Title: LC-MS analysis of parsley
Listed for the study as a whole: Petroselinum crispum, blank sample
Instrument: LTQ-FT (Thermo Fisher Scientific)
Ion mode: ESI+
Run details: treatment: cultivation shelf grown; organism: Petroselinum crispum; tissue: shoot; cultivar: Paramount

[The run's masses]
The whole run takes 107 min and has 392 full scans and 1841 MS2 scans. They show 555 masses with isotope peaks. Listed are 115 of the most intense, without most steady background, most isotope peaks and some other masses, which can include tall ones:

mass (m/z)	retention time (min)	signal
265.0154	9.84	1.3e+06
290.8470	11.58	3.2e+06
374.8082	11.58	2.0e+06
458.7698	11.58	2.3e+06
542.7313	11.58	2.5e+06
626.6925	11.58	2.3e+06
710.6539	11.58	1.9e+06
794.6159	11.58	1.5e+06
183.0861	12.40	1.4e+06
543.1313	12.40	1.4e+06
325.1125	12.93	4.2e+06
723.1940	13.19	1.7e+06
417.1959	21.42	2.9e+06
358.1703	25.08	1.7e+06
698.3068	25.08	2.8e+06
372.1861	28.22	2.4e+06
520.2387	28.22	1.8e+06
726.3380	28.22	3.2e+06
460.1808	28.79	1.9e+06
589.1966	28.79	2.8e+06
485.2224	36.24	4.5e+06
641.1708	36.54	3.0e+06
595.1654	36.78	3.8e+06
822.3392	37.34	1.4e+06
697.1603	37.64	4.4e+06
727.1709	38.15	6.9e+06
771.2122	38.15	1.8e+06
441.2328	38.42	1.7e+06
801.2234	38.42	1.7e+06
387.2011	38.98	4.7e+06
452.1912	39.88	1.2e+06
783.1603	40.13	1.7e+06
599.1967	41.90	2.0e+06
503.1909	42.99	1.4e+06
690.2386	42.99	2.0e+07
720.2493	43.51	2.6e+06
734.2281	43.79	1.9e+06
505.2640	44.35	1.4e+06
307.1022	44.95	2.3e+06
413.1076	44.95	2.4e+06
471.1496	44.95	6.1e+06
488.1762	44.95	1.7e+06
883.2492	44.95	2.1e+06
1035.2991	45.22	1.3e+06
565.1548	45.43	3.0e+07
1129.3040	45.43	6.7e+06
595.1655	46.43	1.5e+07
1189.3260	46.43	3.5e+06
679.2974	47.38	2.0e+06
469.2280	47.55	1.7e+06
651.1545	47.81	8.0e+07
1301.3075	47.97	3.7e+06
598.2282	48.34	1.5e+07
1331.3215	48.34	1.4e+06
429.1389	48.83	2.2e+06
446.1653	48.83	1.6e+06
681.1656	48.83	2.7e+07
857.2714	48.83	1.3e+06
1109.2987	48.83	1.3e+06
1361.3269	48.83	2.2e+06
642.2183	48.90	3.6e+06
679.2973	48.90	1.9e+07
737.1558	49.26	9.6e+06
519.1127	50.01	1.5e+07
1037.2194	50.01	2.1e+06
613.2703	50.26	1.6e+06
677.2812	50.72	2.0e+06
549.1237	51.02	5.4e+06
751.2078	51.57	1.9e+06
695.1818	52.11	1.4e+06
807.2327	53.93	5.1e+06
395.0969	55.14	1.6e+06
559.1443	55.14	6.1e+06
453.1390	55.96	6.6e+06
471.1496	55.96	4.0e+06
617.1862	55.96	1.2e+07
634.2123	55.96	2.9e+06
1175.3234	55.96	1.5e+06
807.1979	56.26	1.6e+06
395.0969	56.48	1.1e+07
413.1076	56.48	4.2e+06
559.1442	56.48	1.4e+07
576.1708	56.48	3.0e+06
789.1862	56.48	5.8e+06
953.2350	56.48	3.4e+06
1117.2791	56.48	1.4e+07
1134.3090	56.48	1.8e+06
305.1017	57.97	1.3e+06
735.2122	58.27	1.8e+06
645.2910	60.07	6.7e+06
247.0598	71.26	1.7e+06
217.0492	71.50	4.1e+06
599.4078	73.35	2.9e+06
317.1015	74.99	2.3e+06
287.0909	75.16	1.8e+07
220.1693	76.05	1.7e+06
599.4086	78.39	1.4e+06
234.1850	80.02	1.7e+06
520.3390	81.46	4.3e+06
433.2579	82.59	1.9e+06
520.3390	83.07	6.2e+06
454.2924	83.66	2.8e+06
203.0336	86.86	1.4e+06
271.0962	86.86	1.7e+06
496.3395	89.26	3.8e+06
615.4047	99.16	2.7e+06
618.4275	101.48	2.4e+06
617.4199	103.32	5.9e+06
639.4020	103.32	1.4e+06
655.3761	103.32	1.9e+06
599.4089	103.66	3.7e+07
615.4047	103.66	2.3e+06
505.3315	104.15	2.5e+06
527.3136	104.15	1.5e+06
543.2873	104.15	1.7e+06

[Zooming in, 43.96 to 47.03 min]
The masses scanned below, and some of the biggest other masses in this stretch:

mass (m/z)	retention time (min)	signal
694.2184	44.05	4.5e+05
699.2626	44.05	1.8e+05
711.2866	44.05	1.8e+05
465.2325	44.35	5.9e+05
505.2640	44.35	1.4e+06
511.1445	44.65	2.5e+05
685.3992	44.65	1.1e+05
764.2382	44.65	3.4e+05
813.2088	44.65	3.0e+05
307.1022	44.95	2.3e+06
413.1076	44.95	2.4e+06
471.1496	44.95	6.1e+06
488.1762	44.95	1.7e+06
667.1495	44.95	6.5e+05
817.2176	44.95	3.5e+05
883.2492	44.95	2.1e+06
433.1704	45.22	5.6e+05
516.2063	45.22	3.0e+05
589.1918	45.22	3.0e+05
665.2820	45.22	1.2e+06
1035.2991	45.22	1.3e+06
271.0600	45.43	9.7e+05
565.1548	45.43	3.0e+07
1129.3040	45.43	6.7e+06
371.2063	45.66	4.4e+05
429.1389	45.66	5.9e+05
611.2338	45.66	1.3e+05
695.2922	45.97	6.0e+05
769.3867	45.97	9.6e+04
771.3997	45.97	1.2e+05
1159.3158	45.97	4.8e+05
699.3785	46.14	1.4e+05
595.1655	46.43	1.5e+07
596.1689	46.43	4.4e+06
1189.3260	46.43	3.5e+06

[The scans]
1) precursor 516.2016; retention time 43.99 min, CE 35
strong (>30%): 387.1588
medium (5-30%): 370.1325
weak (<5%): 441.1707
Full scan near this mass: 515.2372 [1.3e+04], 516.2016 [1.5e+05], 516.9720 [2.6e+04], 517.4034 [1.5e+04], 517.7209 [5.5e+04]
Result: Formula candidates: C25H35NNaO7S+, score 0.36. Losses from the precursor: C5H7NO3 to 387.1588.

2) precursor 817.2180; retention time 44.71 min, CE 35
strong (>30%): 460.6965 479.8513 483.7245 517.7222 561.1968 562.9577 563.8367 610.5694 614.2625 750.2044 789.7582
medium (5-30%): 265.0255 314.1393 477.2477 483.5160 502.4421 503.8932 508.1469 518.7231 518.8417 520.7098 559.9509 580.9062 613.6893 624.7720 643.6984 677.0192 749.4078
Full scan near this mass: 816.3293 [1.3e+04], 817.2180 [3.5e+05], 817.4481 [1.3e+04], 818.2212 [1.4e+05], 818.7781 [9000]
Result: Best ion formula, uncertain: C38H41O20+. Much of the strong signal is not assigned to this ion.

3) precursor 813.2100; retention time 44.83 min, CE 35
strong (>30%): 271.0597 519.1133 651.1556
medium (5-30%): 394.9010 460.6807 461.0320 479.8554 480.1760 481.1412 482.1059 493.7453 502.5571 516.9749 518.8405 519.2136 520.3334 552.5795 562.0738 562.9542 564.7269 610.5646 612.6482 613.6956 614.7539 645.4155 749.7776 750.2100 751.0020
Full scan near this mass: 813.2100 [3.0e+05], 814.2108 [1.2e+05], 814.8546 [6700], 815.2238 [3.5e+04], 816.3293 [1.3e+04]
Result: Composition C35H41O22+; not identified further. This scan alone may not settle the call.
Annotated peaks: m/z 271.0597 C15H11O5+ | m/z 481.1412 C15H29O17+ | m/z 482.1059 C21H22O13+• | m/z 516.9749 C17H9O19+ | m/z 519.1133 C24H23O13+ | m/z 651.1556 C29H31O17+

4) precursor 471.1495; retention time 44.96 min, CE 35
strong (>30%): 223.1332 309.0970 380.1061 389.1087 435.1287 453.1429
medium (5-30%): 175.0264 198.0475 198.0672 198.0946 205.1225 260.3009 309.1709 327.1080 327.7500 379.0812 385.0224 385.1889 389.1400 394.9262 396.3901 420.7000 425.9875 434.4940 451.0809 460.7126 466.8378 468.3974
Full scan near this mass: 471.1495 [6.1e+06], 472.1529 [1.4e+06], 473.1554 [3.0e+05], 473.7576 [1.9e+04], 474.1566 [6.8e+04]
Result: Composition C21H27O12+; not identified further.
Annotated peaks: m/z 205.1225 C13H17O2+ | m/z 223.1332 C13H19O3+ | m/z 309.0970 C15H17O7+ | m/z 309.1709 C17H25O5+ | m/z 327.1080 C15H19O8+ | m/z 389.1087 C16H21O11+ (C5H6O lost) | m/z 435.1287 C21H23O10+ (2 H2O lost)

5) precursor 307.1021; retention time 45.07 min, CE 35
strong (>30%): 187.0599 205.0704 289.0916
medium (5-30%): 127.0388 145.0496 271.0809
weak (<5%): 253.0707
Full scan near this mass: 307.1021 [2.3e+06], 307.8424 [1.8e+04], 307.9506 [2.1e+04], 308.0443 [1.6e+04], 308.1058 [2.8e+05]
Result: Composition C12H19O9+; not identified further.
Annotated peaks: m/z 127.0388 C6H7O3+ | m/z 145.0496 C6H9O4+ | m/z 187.0599 C8H11O5+ | m/z 205.0704 C8H13O6+ | m/z 253.0707 C12H13O6+ (3 H2O lost) | m/z 271.0809 C12H15O7+ (2 H2O lost) | m/z 289.0916 C12H17O8+ (H2O lost)

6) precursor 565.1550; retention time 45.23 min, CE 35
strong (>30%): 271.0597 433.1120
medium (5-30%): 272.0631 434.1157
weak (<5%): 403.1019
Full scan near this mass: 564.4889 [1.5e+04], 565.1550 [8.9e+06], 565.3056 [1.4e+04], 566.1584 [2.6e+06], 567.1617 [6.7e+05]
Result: Composition C26H29O14+; not identified further.
Annotated peaks: m/z 271.0597 C15H11O5+ | m/z 403.1019 C20H19O9+ | m/z 433.1120 C21H21O10+

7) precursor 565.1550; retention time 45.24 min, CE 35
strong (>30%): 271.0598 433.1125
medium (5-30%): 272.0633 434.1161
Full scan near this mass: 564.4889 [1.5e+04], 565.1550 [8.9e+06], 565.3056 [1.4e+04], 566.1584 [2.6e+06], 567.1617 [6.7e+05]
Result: Composition C26H29O14+; not identified further.
Annotated peaks: m/z 271.0598 C15H11O5+ | m/z 433.1125 C21H21O10+

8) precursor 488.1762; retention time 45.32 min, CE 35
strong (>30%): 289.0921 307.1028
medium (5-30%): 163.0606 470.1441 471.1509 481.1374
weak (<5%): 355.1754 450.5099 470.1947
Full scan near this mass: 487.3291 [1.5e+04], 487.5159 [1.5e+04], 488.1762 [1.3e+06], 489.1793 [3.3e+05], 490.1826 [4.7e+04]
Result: Formula candidates: C21H30NO12+, score 0.84. Top candidate: [M+NH4]+ of C21H26O12. Assuming C21H30NO12+: assigned product ions: 471.1509 C21H27O12+, 355.1754 C18H27O7+, 307.1028 C12H19O9+, 289.0921 C12H17O8+, 163.0606 C6H11O5+. Losses from the precursor: NH3 to 471.1509.

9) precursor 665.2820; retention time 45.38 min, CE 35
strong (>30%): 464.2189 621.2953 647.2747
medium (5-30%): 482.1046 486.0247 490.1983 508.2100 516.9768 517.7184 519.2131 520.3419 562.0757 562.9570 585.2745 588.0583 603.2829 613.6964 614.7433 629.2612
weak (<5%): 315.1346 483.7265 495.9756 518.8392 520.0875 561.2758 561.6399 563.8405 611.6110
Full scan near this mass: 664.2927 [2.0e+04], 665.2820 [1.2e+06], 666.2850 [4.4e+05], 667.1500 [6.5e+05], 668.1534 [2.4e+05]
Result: Formula candidates: C37H42N2NaO8+, score 0.25; C34H46KN2O9+, score 0.12. Losses from the precursor: 2 H2O to 629.2612.

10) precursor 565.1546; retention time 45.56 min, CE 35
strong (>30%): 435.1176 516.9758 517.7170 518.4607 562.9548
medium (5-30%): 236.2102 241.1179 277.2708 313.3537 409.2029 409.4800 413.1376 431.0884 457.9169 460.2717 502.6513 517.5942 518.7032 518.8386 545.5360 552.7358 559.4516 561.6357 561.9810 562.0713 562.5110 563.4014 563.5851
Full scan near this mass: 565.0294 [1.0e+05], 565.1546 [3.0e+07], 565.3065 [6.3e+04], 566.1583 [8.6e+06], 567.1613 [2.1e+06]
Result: Composition C26H29O14+; not identified further. This scan alone may not settle the call. Much of the strong signal is not assigned to this ion.

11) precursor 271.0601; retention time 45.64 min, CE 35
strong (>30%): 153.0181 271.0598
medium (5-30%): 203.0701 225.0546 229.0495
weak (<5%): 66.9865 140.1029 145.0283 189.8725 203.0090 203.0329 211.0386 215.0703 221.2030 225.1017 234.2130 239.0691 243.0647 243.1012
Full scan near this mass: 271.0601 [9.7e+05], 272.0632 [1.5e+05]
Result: This mass peaks at the same time as that of scan 6, which has this ion among its fragments, so it may be a piece broken off in the ion source. Without that clue: Composition C15H11O5+; not identified further.
Annotated peaks: m/z 145.0283 C9H5O2+ | m/z 153.0181 C7H5O4+ | m/z 211.0386 C13H7O3+ (C2H4O2 lost) | m/z 215.0703 C13H11O3+ (C2O2 lost) | m/z 225.0546 C14H9O3+ (CH2O2 lost) | m/z 229.0495 C13H9O4+ (C2H2O lost) | m/z 243.0647 C14H11O4+ (CO lost) | m/z 271.0598 C15H11O5+ (precursor)

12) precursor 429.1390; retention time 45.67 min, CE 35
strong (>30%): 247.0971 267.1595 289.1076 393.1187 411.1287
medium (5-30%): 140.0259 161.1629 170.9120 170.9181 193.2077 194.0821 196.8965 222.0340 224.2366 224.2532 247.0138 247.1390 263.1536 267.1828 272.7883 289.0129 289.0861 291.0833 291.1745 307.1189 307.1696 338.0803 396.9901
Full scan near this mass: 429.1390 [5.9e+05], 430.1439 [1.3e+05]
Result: Best ion formula, uncertain: C19H25O11+.
Annotated peaks: m/z 247.0971 C14H15O4+ | m/z 267.1595 C15H23O4+ | m/z 289.1076 C16H17O5+ | m/z 307.1189 C16H19O6+ | m/z 393.1187 C19H21O9+ (2 H2O lost) | m/z 411.1287 C19H23O10+ (H2O lost)

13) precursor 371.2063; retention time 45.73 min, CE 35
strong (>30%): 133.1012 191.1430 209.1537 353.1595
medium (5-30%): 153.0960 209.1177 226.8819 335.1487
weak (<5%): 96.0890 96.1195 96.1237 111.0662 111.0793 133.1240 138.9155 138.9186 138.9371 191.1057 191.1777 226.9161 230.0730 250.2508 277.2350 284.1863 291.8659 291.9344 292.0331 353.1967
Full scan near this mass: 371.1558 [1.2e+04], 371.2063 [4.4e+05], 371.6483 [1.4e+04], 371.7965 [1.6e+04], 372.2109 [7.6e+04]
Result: Composition C19H31O7+; not identified further.
Annotated peaks: m/z 133.1012 C10H13+ | m/z 191.1430 C13H19O+ | m/z 209.1177 C12H17O3+ | m/z 209.1537 C13H21O2+ | m/z 353.1967 C19H29O6+ (H2O lost)

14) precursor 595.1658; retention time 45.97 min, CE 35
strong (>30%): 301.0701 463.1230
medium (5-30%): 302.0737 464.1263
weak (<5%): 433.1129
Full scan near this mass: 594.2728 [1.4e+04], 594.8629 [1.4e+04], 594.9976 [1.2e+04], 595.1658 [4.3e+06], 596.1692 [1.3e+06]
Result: Composition C27H31O15+; not identified further.
Annotated peaks: m/z 301.0701 C16H13O6+ | m/z 463.1230 C22H23O11+

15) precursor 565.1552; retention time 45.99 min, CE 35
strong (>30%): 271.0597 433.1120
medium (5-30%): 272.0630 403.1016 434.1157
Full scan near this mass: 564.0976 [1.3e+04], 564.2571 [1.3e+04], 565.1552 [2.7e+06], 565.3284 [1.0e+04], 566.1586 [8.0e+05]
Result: Composition C26H29O14+; not identified further.
Annotated peaks: m/z 271.0597 C15H11O5+ | m/z 403.1016 C20H19O9+ | m/z 433.1120 C21H21O10+

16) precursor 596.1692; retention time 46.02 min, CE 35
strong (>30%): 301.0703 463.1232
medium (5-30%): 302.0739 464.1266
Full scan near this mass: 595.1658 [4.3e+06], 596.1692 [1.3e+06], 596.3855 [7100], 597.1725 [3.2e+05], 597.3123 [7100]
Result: Composition C27H31O15+; not identified further. The selected precursor is its M+1 isotope peak.

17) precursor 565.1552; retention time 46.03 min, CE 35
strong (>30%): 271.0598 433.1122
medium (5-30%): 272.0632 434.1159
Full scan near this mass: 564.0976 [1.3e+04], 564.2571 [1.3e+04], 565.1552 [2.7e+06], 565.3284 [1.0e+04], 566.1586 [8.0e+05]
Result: Composition C26H29O14+; not identified further.
Annotated peaks: m/z 271.0598 C15H11O5+ | m/z 433.1122 C21H21O10+

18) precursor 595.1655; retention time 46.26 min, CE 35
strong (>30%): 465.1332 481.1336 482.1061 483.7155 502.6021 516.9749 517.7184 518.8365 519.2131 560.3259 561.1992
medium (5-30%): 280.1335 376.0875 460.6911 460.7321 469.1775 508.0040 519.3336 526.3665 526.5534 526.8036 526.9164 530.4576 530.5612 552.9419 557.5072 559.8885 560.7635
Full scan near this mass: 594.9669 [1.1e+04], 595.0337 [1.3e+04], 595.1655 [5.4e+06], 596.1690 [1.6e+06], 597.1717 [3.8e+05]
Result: Best ion formula, uncertain: C27H31O15+. Much of the strong signal is not assigned to this ion.

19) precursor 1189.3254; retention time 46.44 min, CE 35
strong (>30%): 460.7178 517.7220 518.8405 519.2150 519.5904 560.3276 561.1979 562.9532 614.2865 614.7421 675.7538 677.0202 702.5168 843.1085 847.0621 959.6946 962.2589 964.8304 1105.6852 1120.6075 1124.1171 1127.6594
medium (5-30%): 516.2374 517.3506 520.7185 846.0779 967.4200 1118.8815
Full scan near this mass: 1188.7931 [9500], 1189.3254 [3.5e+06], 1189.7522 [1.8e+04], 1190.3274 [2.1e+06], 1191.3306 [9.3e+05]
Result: Best ion formula, uncertain: C54H61O30+. This scan alone may not settle the call. Much of the strong signal is not assigned to this ion.

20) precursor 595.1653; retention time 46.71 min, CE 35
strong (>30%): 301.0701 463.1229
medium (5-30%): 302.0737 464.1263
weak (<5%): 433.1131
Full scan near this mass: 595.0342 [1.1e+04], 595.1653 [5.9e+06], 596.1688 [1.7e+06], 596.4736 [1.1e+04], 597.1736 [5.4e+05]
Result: Composition C27H31O15+; not identified further.
Annotated peaks: m/z 301.0701 C16H13O6+ | m/z 463.1229 C22H23O11+

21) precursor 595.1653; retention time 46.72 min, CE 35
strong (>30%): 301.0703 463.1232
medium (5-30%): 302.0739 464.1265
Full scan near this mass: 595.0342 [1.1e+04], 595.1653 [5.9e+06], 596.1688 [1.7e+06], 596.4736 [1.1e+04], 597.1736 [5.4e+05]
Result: Composition C27H31O15+; not identified further.
Annotated peaks: m/z 301.0703 C16H13O6+ | m/z 463.1232 C22H23O11+

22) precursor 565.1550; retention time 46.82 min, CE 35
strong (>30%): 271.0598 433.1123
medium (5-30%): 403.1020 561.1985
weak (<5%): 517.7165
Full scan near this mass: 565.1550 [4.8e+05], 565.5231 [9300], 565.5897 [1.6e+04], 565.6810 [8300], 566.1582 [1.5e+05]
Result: Composition C26H29O14+; not identified further.
Annotated peaks: m/z 271.0598 C15H11O5+ | m/z 403.1020 C20H19O9+ | m/z 433.1123 C21H21O10+

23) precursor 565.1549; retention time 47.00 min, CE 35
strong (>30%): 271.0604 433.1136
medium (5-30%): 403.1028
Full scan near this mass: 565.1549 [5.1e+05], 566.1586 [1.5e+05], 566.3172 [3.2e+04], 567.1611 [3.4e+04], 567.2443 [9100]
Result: Composition C26H29O14+; not identified further.
Annotated peaks: m/z 271.0604 C15H11O5+ | m/z 403.1028 C20H19O9+ | m/z 433.1136 C21H21O10+

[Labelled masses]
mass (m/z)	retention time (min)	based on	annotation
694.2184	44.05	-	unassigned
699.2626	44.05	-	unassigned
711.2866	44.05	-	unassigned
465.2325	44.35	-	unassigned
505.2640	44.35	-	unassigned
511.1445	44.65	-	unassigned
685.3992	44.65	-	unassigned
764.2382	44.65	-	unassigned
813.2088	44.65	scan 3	probably C35H41O22+
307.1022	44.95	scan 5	C12H19O9+
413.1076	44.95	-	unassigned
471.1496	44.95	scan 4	C21H27O12+
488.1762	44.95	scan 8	unassigned
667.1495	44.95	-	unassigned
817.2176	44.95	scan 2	tentatively C38H41O20+ (the spectrum may be mixed)
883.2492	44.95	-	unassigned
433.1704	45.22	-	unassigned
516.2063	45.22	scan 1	unassigned
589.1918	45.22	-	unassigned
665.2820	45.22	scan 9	unassigned
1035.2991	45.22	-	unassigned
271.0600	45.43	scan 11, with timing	C15H11O5+, probably an in-source fragment of the molecule that gives 565.1548 (C26H29O14+)
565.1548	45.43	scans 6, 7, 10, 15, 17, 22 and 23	C26H29O14+
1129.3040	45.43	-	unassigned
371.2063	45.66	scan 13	C19H31O7+
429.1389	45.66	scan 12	tentatively C19H25O11+
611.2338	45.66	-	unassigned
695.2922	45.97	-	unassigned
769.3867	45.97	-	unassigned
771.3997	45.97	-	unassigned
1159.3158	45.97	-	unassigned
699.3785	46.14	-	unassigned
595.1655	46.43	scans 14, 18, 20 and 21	C27H31O15+
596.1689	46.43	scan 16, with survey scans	probably an isotope peak of 595.1655
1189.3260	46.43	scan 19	tentatively C54H61O30+ (the spectrum may be mixed)